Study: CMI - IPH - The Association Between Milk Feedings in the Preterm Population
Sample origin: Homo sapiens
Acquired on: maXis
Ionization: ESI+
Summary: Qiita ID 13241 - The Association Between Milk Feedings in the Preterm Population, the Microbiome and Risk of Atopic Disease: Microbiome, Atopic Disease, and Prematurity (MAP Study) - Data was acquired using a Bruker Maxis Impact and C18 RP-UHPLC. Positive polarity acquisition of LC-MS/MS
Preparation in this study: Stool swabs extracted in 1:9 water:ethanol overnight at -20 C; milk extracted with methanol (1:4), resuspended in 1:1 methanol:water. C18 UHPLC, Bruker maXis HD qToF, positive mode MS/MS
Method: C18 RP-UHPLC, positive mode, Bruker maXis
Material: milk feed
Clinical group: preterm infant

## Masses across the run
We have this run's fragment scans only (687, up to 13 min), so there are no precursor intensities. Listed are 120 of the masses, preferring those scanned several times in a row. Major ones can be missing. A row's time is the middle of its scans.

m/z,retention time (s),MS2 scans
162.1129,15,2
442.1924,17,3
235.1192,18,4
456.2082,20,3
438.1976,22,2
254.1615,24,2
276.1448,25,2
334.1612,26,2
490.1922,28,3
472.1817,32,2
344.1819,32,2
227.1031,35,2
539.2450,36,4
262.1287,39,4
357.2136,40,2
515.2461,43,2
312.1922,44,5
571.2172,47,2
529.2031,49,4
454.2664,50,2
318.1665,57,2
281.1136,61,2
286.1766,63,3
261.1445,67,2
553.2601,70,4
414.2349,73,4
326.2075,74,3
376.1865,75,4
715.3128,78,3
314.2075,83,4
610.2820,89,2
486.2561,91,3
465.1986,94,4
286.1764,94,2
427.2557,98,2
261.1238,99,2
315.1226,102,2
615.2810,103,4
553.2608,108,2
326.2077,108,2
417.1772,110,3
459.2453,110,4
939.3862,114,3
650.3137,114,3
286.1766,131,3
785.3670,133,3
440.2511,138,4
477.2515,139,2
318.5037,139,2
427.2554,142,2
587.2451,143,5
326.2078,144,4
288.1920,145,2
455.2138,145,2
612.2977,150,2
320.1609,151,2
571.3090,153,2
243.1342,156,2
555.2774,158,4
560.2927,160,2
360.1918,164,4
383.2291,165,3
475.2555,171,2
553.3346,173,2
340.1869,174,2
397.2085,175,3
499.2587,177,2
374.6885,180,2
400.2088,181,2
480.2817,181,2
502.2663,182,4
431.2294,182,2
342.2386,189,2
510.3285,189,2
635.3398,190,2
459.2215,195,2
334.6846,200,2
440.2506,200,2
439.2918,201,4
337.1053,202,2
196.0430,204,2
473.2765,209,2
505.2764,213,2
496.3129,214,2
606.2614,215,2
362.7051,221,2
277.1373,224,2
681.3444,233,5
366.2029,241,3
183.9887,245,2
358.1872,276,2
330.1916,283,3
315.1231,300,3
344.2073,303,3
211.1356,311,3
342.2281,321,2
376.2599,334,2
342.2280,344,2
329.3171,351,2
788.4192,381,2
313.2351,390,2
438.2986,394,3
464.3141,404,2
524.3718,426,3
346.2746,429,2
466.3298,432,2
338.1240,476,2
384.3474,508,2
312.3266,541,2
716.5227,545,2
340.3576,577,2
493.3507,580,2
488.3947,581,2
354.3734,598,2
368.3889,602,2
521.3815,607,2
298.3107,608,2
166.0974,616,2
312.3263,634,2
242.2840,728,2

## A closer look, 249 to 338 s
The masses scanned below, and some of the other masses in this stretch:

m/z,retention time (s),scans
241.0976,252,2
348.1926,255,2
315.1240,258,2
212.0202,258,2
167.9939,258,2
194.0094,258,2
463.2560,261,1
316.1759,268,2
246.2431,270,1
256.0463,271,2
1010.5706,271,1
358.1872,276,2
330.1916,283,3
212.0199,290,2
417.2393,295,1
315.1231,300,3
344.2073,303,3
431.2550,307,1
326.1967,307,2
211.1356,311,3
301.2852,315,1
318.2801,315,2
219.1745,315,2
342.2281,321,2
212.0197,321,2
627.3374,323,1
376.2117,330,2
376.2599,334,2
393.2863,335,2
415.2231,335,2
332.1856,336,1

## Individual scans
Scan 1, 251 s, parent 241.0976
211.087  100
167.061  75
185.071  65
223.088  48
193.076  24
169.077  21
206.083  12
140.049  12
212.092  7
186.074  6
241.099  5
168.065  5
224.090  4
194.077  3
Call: Likely formula C14H12N2O2 ([M+H]+, ion C14H13N2O2+).
Peak formulas, by exact mass:
241.099: C14H13N2O2+ (precursor)
223.088: C14H11N2O+ (H2O lost)
211.087: C13H11N2O+ (CH2O lost)
193.076: C13H9N2+ (CH4O2 lost)
185.071: C11H9N2O+ (C3H4O lost)
169.077: C11H9N2+ (C3H4O2 lost)
167.061: C11H7N2+ (C3H6O2 lost)
Possible structures for C14H12N2O2 [M+H]+ (probability):
3-hydroxy-1-(9H-pyrido[3,4-b]indol-1-yl)propan-1-one, O=C(CCO)c1nccc2c1[nH]c1ccccc12 (in silico), p=0.19
not listed, p=0.81

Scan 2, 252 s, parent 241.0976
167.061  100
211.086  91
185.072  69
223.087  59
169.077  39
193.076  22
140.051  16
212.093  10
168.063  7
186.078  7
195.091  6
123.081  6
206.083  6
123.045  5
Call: Likely formula C14H12N2O2 ([M+H]+, ion C14H13N2O2+).
Peak formulas, by exact mass:
223.087: C14H11N2O+ (H2O lost)
211.086: C13H11N2O+ (CH2O lost)
193.076: C13H9N2+ (CH4O2 lost)
185.072: C11H9N2O+ (C3H4O lost)
169.077: C11H9N2+ (C3H4O2 lost)
167.061: C11H7N2+ (C3H6O2 lost)
140.051: C10H6N+ (C4H7NO2 lost)
Possible structures for C14H12N2O2 [M+H]+ (probability):
3-hydroxy-1-(9H-pyrido[3,4-b]indol-1-yl)propan-1-one, O=C(CCO)c1nccc2c1[nH]c1ccccc12 (in silico), p=0.19
not listed, p=0.81

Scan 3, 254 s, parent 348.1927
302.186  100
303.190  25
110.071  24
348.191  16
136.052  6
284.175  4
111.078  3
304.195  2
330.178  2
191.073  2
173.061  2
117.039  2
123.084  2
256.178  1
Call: Best ion formula, uncertain: C18H26N3O4+.
Peak formulas, by exact mass:
348.191: C18H26N3O4+ (precursor)
302.186: C17H24N3O2+ (CH2O2 lost)
110.071: C5H8N3+

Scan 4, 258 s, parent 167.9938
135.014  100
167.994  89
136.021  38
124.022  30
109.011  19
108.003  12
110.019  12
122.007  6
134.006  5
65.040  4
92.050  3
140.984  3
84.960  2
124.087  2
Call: 2-Mercaptobenzothiazole, C7H5NS2, [M+H]+, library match (level 2). SMILES c1cccc2sc(=S)[nH]c12. Belongs to Organoheterocyclic compounds / Benzothiazoles.
Peak formulas, by exact mass:
167.994: C7H6NS2+ (precursor)
140.984: C6H5S2+ (HCN lost)
136.021: C7H6NS+ (S lost)
135.014: C7H5NS+•
134.006: C7H4NS+ (H2S lost)
124.022: C6H6NS+ (CS lost)
110.019: C6H6S+•
109.011: C6H5S+ (CHNS lost)
108.003: C6H4S+•
92.050: C6H6N+ (CS2 lost)
65.040: C5H5+ (C2HNS2 lost)

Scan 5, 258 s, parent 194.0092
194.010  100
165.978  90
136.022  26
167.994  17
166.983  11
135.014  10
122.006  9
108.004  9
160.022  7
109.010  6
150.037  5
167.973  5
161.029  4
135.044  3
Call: Composition C9H8NS2+; not identified further. Likely class: Benzothiazoles.
Peak formulas, by exact mass:
194.010: C9H8NS2+ (precursor)
167.994: C7H6NS2+ (C2H2 lost)
165.978: C7H4NS2+ (C2H4 lost)
160.022: C9H6NS+ (H2S lost)
150.037: C8H8NS+ (CS lost)
136.022: C7H6NS+ (C2H2S lost)
135.014: C7H5NS+•
122.006: C6H4NS+ (C3H4S lost)
109.010: C6H5S+ (C3H3NS lost)
108.004: C6H4S+•

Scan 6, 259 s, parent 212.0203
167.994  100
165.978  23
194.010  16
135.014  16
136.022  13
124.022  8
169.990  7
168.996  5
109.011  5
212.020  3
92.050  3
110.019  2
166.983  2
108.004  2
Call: Tentatively 2-(1,3-benzothiazol-2-ylsulfanyl)ethanol, OCCSc1nc2ccccc2s1 or a related isomer (C9H9NOS2, [M+H]+). Likely class: Benzothiazoles.
Peak formulas, by exact mass:
212.020: C9H10NOS2+ (precursor)
194.010: C9H8NS2+ (H2O lost)
167.994: C7H6NS2+ (C2H4O lost)
165.978: C7H4NS2+ (C2H6O lost)
136.022: C7H6NS+ (C2H4OS lost)
135.014: C7H5NS+•
124.022: C6H6NS+ (C3H4OS lost)
109.011: C6H5S+ (C3H5NOS lost)
Possible structures for C9H9NOS2 [M+H]+ (probability):
2-(1,3-benzothiazol-2-ylsulfanyl)ethanol, OCCSc1nc2ccccc2s1, p=0.42
1-(1,3-benzothiazol-2-ylsulfanyl)ethanol, CC(O)Sc1nc2ccccc2s1, p=0.03
2-(2,1-benzothiazol-3-ylsulfanyl)ethanol, OCCSc1snc2ccccc12, p=0.03
not listed, p=0.52

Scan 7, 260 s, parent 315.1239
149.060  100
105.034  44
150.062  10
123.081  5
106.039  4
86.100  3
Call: [M+H]+ of C18H18O5, probably Diethylene glycol dibenzoate, O=C(OCCOCCOC(=O)c1ccccc1)c1ccccc1.
Peak formulas, by exact mass:
149.060: C9H9O2+ (*CCOC(=O)c1ccccc1)
123.081: C8H11O+ (C10H8O4 lost)
105.034: C7H5O+ benzoyl
Possible structures for C18H18O5 [M+H]+ (probability):
Diethylene glycol dibenzoate, O=C(OCCOCCOC(=O)c1ccccc1)c1ccccc1, p=0.84
not listed, p=0.16

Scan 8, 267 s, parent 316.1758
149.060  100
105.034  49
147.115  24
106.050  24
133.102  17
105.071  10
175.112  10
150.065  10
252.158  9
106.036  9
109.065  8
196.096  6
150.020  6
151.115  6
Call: Composition C15H26NO6+; not identified further. Likely class: Benzene and substituted derivatives.
Peak formulas, by exact mass:
175.112: C12H15O+
150.020: C7H4NO3+
149.060: C9H9O2+
133.102: C10H13+ (C5H13NO6 lost)
109.065: C7H9O+
105.034: C7H5O+

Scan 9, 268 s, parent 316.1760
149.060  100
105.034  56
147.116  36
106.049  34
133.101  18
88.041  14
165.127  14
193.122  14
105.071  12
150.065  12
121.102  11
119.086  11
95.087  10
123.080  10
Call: Composition C15H26NO6+; not identified further.
Peak formulas, by exact mass:
193.122: C12H17O2+ (C3H9NO4 lost)
149.060: C9H9O2+
147.116: C11H15+ (C4H11NO6 lost)
133.101: C10H13+ (C5H13NO6 lost)
123.080: C8H11O+ (C7H15NO5 lost)
121.102: C9H13+ (C6H13NO6 lost)
119.086: C9H11+ (C6H15NO6 lost)
106.049: C3H8NO3+
105.071: C8H9+
105.034: C7H5O+
95.087: C7H11+

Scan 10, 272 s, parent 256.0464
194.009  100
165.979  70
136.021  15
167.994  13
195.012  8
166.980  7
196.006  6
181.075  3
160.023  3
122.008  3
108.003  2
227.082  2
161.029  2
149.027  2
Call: [M+H]+ of C11H13NO2S2, probably 2-[2-(1,3-benzothiazol-2-ylsulfanyl)ethoxy]ethanol, OCCOCCSc1nc2ccccc2s1. Likely class: Benzothiazoles.
Peak formulas, by exact mass:
194.009: C9H8NS2+ (*CCSc1nc2ccccc2s1)
167.994: C7H6NS2+ (*Sc1nc2ccccc2s1)
165.979: C7H4NS2+ (*Sc1nc2ccccc2s1)
136.021: C7H6NS+ (*c1nc2ccccc2s1)
Possible structures for C11H13NO2S2 [M+H]+ (probability):
2-[2-(1,3-benzothiazol-2-ylsulfanyl)ethoxy]ethanol, OCCOCCSc1nc2ccccc2s1, p=0.78
not listed, p=0.22

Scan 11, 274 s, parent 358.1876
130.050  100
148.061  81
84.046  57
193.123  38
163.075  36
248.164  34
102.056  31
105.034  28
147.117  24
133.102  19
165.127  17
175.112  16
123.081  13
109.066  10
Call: Composition C17H28NO7+; not identified further. Likely class: Carboxylic acids and derivatives.
Peak formulas, by exact mass:
248.164: C15H22NO2+ (C2H6O5 lost)
193.123: C12H17O2+ (C5H11NO5 lost)
175.112: C12H15O+ (C5H13NO6 lost)
165.127: C11H17O+ (C6H11NO6 lost)
163.075: C10H11O2+ (C7H17NO5 lost)
148.061: C5H10NO4+
147.117: C11H15+
133.102: C10H13+
130.050: C5H8NO3+
123.081: C8H11O+
109.066: C7H9O+
105.034: C7H5O+
102.056: C4H8NO2+

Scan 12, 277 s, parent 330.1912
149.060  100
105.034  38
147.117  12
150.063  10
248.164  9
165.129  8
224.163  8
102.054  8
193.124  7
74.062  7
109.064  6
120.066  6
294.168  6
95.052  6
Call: Tentatively 2-[2-[2-(2-methoxyethoxy)ethoxy]ethoxy]ethyl benzoate, COCCOCCOCCOCCOC(=O)c1ccccc1 (C16H24O6, [M+NH4]+).
Peak formulas, by exact mass:
193.124: C12H17O2+ (C4H11NO4 lost)
165.129: C11H17O+ (C5H11NO5 lost)
149.060: C9H9O2+
147.117: C11H15+ (C5H13NO6 lost)
109.064: C7H9O+
105.034: C7H5O+
Possible structures for C16H24O6 [M+NH4]+ (probability):
2-[2-[2-(2-methoxyethoxy)ethoxy]ethoxy]ethyl benzoate, COCCOCCOCCOCCOC(=O)c1ccccc1, p=0.59
not listed, p=0.41

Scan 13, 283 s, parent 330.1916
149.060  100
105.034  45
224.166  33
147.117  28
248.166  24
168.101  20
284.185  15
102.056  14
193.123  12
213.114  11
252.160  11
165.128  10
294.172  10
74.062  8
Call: Composition C16H28NO6+; not identified further.
Peak formulas, by exact mass:
252.160: C14H22NO3+ (C2H6O3 lost)
224.166: C13H22NO2+ (C3H6O4 lost)
193.123: C12H17O2+ (C4H11NO4 lost)
165.128: C11H17O+ (C5H11NO5 lost)
149.060: C9H9O2+
147.117: C11H15+ (C5H13NO6 lost)
105.034: C7H5O+

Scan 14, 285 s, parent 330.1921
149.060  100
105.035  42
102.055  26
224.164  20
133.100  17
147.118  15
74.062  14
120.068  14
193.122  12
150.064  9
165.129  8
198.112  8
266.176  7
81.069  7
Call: Composition C16H28NO6+; not identified further. This scan alone may not settle the call.
Peak formulas, by exact mass:
266.176: C15H24NO3+ (CH2O2 + H2O lost)
224.164: C13H22NO2+ (C3H6O4 lost)
198.112: C10H16NO3+ (C6H12O3 lost)
149.060: C9H9O2+
147.118: C11H15+ (C5H13NO6 lost)
105.035: C7H5O+
81.069: C6H9+

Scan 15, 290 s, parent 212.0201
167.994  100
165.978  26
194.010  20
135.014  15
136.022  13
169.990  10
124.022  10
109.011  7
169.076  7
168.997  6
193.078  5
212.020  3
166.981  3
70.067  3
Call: Tentatively 2-(1,3-benzothiazol-2-ylsulfanyl)ethanol, OCCSc1nc2ccccc2s1 or a related isomer (C9H9NOS2, [M+H]+). Likely class: Benzothiazoles.
Peak formulas, by exact mass:
212.020: C9H10NOS2+ (precursor)
194.010: C9H8NS2+ (H2O lost)
167.994: C7H6NS2+ (C2H4O lost)
165.978: C7H4NS2+ (C2H6O lost)
136.022: C7H6NS+ (C2H4OS lost)
135.014: C7H5NS+•
124.022: C6H6NS+ (C3H4OS lost)
109.011: C6H5S+ (C3H5NOS lost)
Possible structures for C9H9NOS2 [M+H]+ (probability):
2-(1,3-benzothiazol-2-ylsulfanyl)ethanol, OCCSc1nc2ccccc2s1, p=0.42
1-(1,3-benzothiazol-2-ylsulfanyl)ethanol, CC(O)Sc1nc2ccccc2s1, p=0.03
2-(2,1-benzothiazol-3-ylsulfanyl)ethanol, OCCSc1snc2ccccc12, p=0.03
not listed, p=0.52

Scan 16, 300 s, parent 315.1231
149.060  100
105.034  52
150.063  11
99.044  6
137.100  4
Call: [M+H]+ of C18H18O5, probably Diethylene glycol dibenzoate, O=C(OCCOCCOC(=O)c1ccccc1)c1ccccc1.
Peak formulas, by exact mass:
149.060: C9H9O2+ (*CCOC(=O)c1ccccc1)
105.034: C7H5O+ benzoyl
99.044: C5H7O2+
Possible structures for C18H18O5 [M+H]+ (probability):
Diethylene glycol dibenzoate, O=C(OCCOCCOC(=O)c1ccccc1)c1ccccc1, p=0.84
not listed, p=0.16

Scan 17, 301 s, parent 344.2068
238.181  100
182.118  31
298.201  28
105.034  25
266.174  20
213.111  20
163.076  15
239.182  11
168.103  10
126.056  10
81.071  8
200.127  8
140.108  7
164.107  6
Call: Likely formula C17H29NO6 ([M+H]+, ion C17H30NO6+).
Peak formulas, by exact mass:
238.181: C14H24NO2+ (C3H6O4 lost)
182.118: C10H16NO2+ (C7H14O4 lost)
168.103: C9H14NO2+ (C8H16O4 lost)
164.107: C10H14NO+ (C7H16O5 lost)
163.076: C10H11O2+
140.108: C8H14NO+
126.056: C6H8NO2+
105.034: C7H5O+

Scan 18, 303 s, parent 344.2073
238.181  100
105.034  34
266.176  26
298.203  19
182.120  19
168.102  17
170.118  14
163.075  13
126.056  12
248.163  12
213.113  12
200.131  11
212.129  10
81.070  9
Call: Likely formula C17H29NO6 ([M+H]+, ion C17H30NO6+).
Peak formulas, by exact mass:
266.176: C15H24NO3+ (C2H6O3 lost)
238.181: C14H24NO2+ (C3H6O4 lost)
213.113: C11H17O4+ (C6H13NO2 lost)
212.129: C11H18NO3+ (C6H12O3 lost)
170.118: C9H16NO2+ (C8H14O4 lost)
168.102: C9H14NO2+ (C8H16O4 lost)
163.075: C10H11O2+
126.056: C6H8NO2+
105.034: C7H5O+
81.070: C6H9+

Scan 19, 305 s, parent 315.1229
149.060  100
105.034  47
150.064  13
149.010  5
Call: [M+H]+ of C18H18O5, probably Diethylene glycol dibenzoate, O=C(OCCOCCOC(=O)c1ccccc1)c1ccccc1.
Peak formulas, by exact mass:
149.060: C9H9O2+ (*CCOC(=O)c1ccccc1)
105.034: C7H5O+ benzoyl
Possible structures for C18H18O5 [M+H]+ (probability):
Diethylene glycol dibenzoate, O=C(OCCOCCOC(=O)c1ccccc1)c1ccccc1, p=0.84
not listed, p=0.16

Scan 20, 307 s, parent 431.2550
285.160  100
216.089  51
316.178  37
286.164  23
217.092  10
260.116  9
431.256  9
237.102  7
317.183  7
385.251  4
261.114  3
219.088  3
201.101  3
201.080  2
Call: Best ion formula, uncertain: C24H35N2O5+.
Peak formulas, by exact mass:
431.256: C24H35N2O5+ (precursor)
316.178: C18H24N2O3+•
285.160: C17H21N2O2+ (C7H14O3 lost)
237.102: C15H13N2O+
216.089: C12H12N2O2+•

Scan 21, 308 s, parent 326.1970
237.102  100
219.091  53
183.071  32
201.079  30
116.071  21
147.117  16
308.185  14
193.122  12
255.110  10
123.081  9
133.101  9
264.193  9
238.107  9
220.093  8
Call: Likely formula C17H27NO5 ([M+H]+, ion C17H28NO5+).

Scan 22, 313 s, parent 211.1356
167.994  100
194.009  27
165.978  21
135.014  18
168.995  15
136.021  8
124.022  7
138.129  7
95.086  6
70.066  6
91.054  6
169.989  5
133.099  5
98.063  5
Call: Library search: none. Formula: undetermined.

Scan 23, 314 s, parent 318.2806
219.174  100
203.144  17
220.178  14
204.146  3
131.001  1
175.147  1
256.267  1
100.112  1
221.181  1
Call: Composition C21H36NO+; not identified further.
Peak formulas, by exact mass:
219.174: C15H23O+ (C6H13N lost)
203.144: C14H19O+ (C7H17N lost)

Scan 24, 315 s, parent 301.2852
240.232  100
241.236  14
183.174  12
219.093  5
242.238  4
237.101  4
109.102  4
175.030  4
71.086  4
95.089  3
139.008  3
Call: Best ion formula, uncertain: C17H37N2O2+. This spectrum alone may not be enough to confirm it.
Peak formulas, by exact mass:
240.232: C15H30NO+ (C2H7NO lost)
183.174: C12H23O+ (C5H14N2O lost)
109.102: C8H13+
Possible structures for C17H36N2O2 [M+H]+ (probability):
lauramidopropyl dimethylamine oxide, CCCCCCCCCCCC(=O)NCCC[N+](C)(C)[O-], p=0.20
not listed, p=0.80

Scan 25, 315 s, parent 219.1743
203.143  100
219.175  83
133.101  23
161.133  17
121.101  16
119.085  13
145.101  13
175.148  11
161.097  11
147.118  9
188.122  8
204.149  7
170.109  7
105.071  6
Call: Tentatively 3,5-Di-tert-butyl-4-hydroxybenzyl alcohol, CC(C)(C)c1cc(CO)cc(C(C)(C)C)c1O (C15H24O2, [M+H-H2O]+). Likely class: Benzene and substituted derivatives.
Peak formulas, by exact mass:
219.175: C15H23O+ (precursor)
203.143: C14H19O+ (CH4 lost)
175.148: C13H19+ (C2H4O lost)
161.133: C12H17+ (C3H6O lost)
161.097: C11H13O+ (C4H10 lost)
147.118: C11H15+ (C4H8O lost)
145.101: C11H13+ (C4H10O lost)
133.101: C10H13+ (C5H10O lost)
121.101: C9H13+ (C6H10O lost)
119.085: C9H11+ (C6H12O lost)
Possible structures for C15H24O2 [M+H-H2O]+ (probability):
3,5-Di-tert-butyl-4-hydroxybenzyl alcohol, CC(C)(C)c1cc(CO)cc(C(C)(C)C)c1O, p=0.64
2,6-di-tert-butyl-4-methoxyphenol, COc1cc(C(C)(C)C)c(O)c(C(C)(C)C)c1, p=0.03
not listed, p=0.33

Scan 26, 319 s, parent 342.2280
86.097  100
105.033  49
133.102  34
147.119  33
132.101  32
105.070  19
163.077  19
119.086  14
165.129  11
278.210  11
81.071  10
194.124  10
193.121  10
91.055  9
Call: Best ion formula, uncertain: C18H32NO5+. This spectrum alone may not be enough to confirm it.
Peak formulas, by exact mass:
165.129: C11H17O+ (C7H15NO4 lost)
163.077: C10H11O2+
133.102: C10H13+
119.086: C9H11+
105.070: C8H9+
105.033: C7H5O+
91.055: C7H7+
86.097: C5H12N+

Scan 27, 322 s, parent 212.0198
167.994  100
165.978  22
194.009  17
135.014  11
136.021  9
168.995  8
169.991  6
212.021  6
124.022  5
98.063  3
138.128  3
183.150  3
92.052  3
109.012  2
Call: Tentatively 2-(1,3-benzothiazol-2-ylsulfanyl)ethanol, OCCSc1nc2ccccc2s1 or a related isomer (C9H9NOS2, [M+H]+). Likely class: Benzothiazoles.
Peak formulas, by exact mass:
212.021: C9H10NOS2+ (precursor)
194.009: C9H8NS2+ (H2O lost)
167.994: C7H6NS2+ (C2H4O lost)
165.978: C7H4NS2+ (C2H6O lost)
135.014: C7H5NS+•
124.022: C6H6NS+ (C3H4OS lost)
Possible structures for C9H9NOS2 [M+H]+ (probability):
2-(1,3-benzothiazol-2-ylsulfanyl)ethanol, OCCSc1nc2ccccc2s1, p=0.42
1-(1,3-benzothiazol-2-ylsulfanyl)ethanol, CC(O)Sc1nc2ccccc2s1, p=0.03
2-(2,1-benzothiazol-3-ylsulfanyl)ethanol, OCCSc1snc2ccccc12, p=0.03
not listed, p=0.52

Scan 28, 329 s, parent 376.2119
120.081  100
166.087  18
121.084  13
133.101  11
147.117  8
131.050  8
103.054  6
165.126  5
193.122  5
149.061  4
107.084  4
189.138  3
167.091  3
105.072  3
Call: Likely formula C21H29NO5 ([M+H]+, ion C21H30NO5+). Likely class: Carboxylic acids and derivatives.
Peak formulas, by exact mass:
193.122: C12H17O2+ (C9H13NO3 lost)
166.087: C9H12NO2+
147.117: C11H15+
133.101: C10H13+
120.081: C8H10N+
103.054: C8H7+

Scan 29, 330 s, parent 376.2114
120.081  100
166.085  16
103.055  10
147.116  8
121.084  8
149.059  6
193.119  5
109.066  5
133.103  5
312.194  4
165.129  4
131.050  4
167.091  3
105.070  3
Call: Likely formula C21H29NO5 ([M+H]+, ion C21H30NO5+). Likely class: Carboxylic acids and derivatives.
Peak formulas, by exact mass:
149.059: C9H9O2+
120.081: C8H10N+
109.066: C7H9O+
103.055: C8H7+

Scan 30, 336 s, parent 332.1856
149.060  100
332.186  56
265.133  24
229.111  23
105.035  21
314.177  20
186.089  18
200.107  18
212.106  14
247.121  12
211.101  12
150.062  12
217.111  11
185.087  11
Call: Best ion formula, uncertain: C19H26NO4+.
Peak formulas, by exact mass:
332.186: C19H26NO4+ (precursor)
314.177: C19H24NO3+ (H2O lost)
247.121: C14H17NO3+•
229.111: C14H15NO2+•
217.111: C13H15NO2+•
211.101: C14H13NO+•
200.107: C13H14NO+ (C6H12O3 lost)
149.060: C9H9O2+ (C10H17NO2 lost)
105.035: C7H5O+

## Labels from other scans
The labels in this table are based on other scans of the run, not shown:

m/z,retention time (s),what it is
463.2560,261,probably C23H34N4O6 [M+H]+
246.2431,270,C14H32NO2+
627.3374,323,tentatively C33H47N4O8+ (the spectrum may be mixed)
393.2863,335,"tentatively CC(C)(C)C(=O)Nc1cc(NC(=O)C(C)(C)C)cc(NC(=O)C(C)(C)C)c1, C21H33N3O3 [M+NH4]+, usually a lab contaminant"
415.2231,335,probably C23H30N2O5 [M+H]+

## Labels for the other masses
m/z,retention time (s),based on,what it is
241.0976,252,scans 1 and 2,probably C14H12N2O2 [M+H]+
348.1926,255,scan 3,tentatively C18H26N3O4+
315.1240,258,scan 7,"likely Diethylene glycol dibenzoate, C18H18O5 [M+H]+, usually a lab contaminant"
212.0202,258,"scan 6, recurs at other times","tentatively 2-(1,3-benzothiazol-2-ylsulfanyl)ethanol or an isomer, C9H9NOS2 [M+H]+, usually a lab contaminant (perhaps background, or a peak's tail)"
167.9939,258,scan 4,"putatively 2-Mercaptobenzothiazole, C7H5NS2 [M+H]+, usually a lab contaminant"
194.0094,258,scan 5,C9H8NS2+
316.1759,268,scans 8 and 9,C15H26NO6+
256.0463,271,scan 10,"likely 2-[2-(1,3-benzothiazol-2-ylsulfanyl)ethoxy]ethanol, C11H13NO2S2 [M+H]+, usually a lab contaminant"
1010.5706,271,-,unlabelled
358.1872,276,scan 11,C17H28NO7+
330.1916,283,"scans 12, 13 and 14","tentatively 2-[2-[2-(2-methoxyethoxy)ethoxy]ethoxy]ethyl benzoate, C16H24O6 [M+NH4]+, usually a lab contaminant"
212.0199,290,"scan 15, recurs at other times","tentatively 2-(1,3-benzothiazol-2-ylsulfanyl)ethanol or an isomer, C9H9NOS2 [M+H]+, usually a lab contaminant (perhaps background, or a peak's tail)"
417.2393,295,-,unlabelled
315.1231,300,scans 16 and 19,"likely Diethylene glycol dibenzoate, C18H18O5 [M+H]+, usually a lab contaminant"
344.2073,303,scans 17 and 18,probably C17H29NO6 [M+H]+
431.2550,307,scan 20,tentatively C24H35N2O5+
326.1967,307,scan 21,probably C17H27NO5 [M+H]+
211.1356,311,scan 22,unlabelled
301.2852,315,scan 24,tentatively C17H37N2O2+
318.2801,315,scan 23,C21H36NO+
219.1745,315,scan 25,"tentatively 3,5-Di-tert-butyl-4-hydroxybenzyl alcohol, C15H24O2 [M+H-H2O]+, usually a lab contaminant"
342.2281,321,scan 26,tentatively C18H32NO5+
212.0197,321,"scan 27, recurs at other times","tentatively 2-(1,3-benzothiazol-2-ylsulfanyl)ethanol or an isomer, C9H9NOS2 [M+H]+, usually a lab contaminant (perhaps background, or a peak's tail)"
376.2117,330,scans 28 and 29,probably C21H29NO5 [M+H]+
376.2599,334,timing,"probably [M+H]+ of the molecule that gives 393.2863 (C21H33N3O3), usually a lab contaminant"
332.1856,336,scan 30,tentatively C19H26NO4+

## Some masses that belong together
- At 335 s, 2 masses probably come from one molecule, tentatively CC(C)(C)C(=O)Nc1cc(NC(=O)C(C)(C)C)cc(NC(=O)C(C)(C)C)c1 (C21H33N3O3), usually a lab contaminant: 393.2863 [M+NH4]+ and 376.2599 [M+H]+.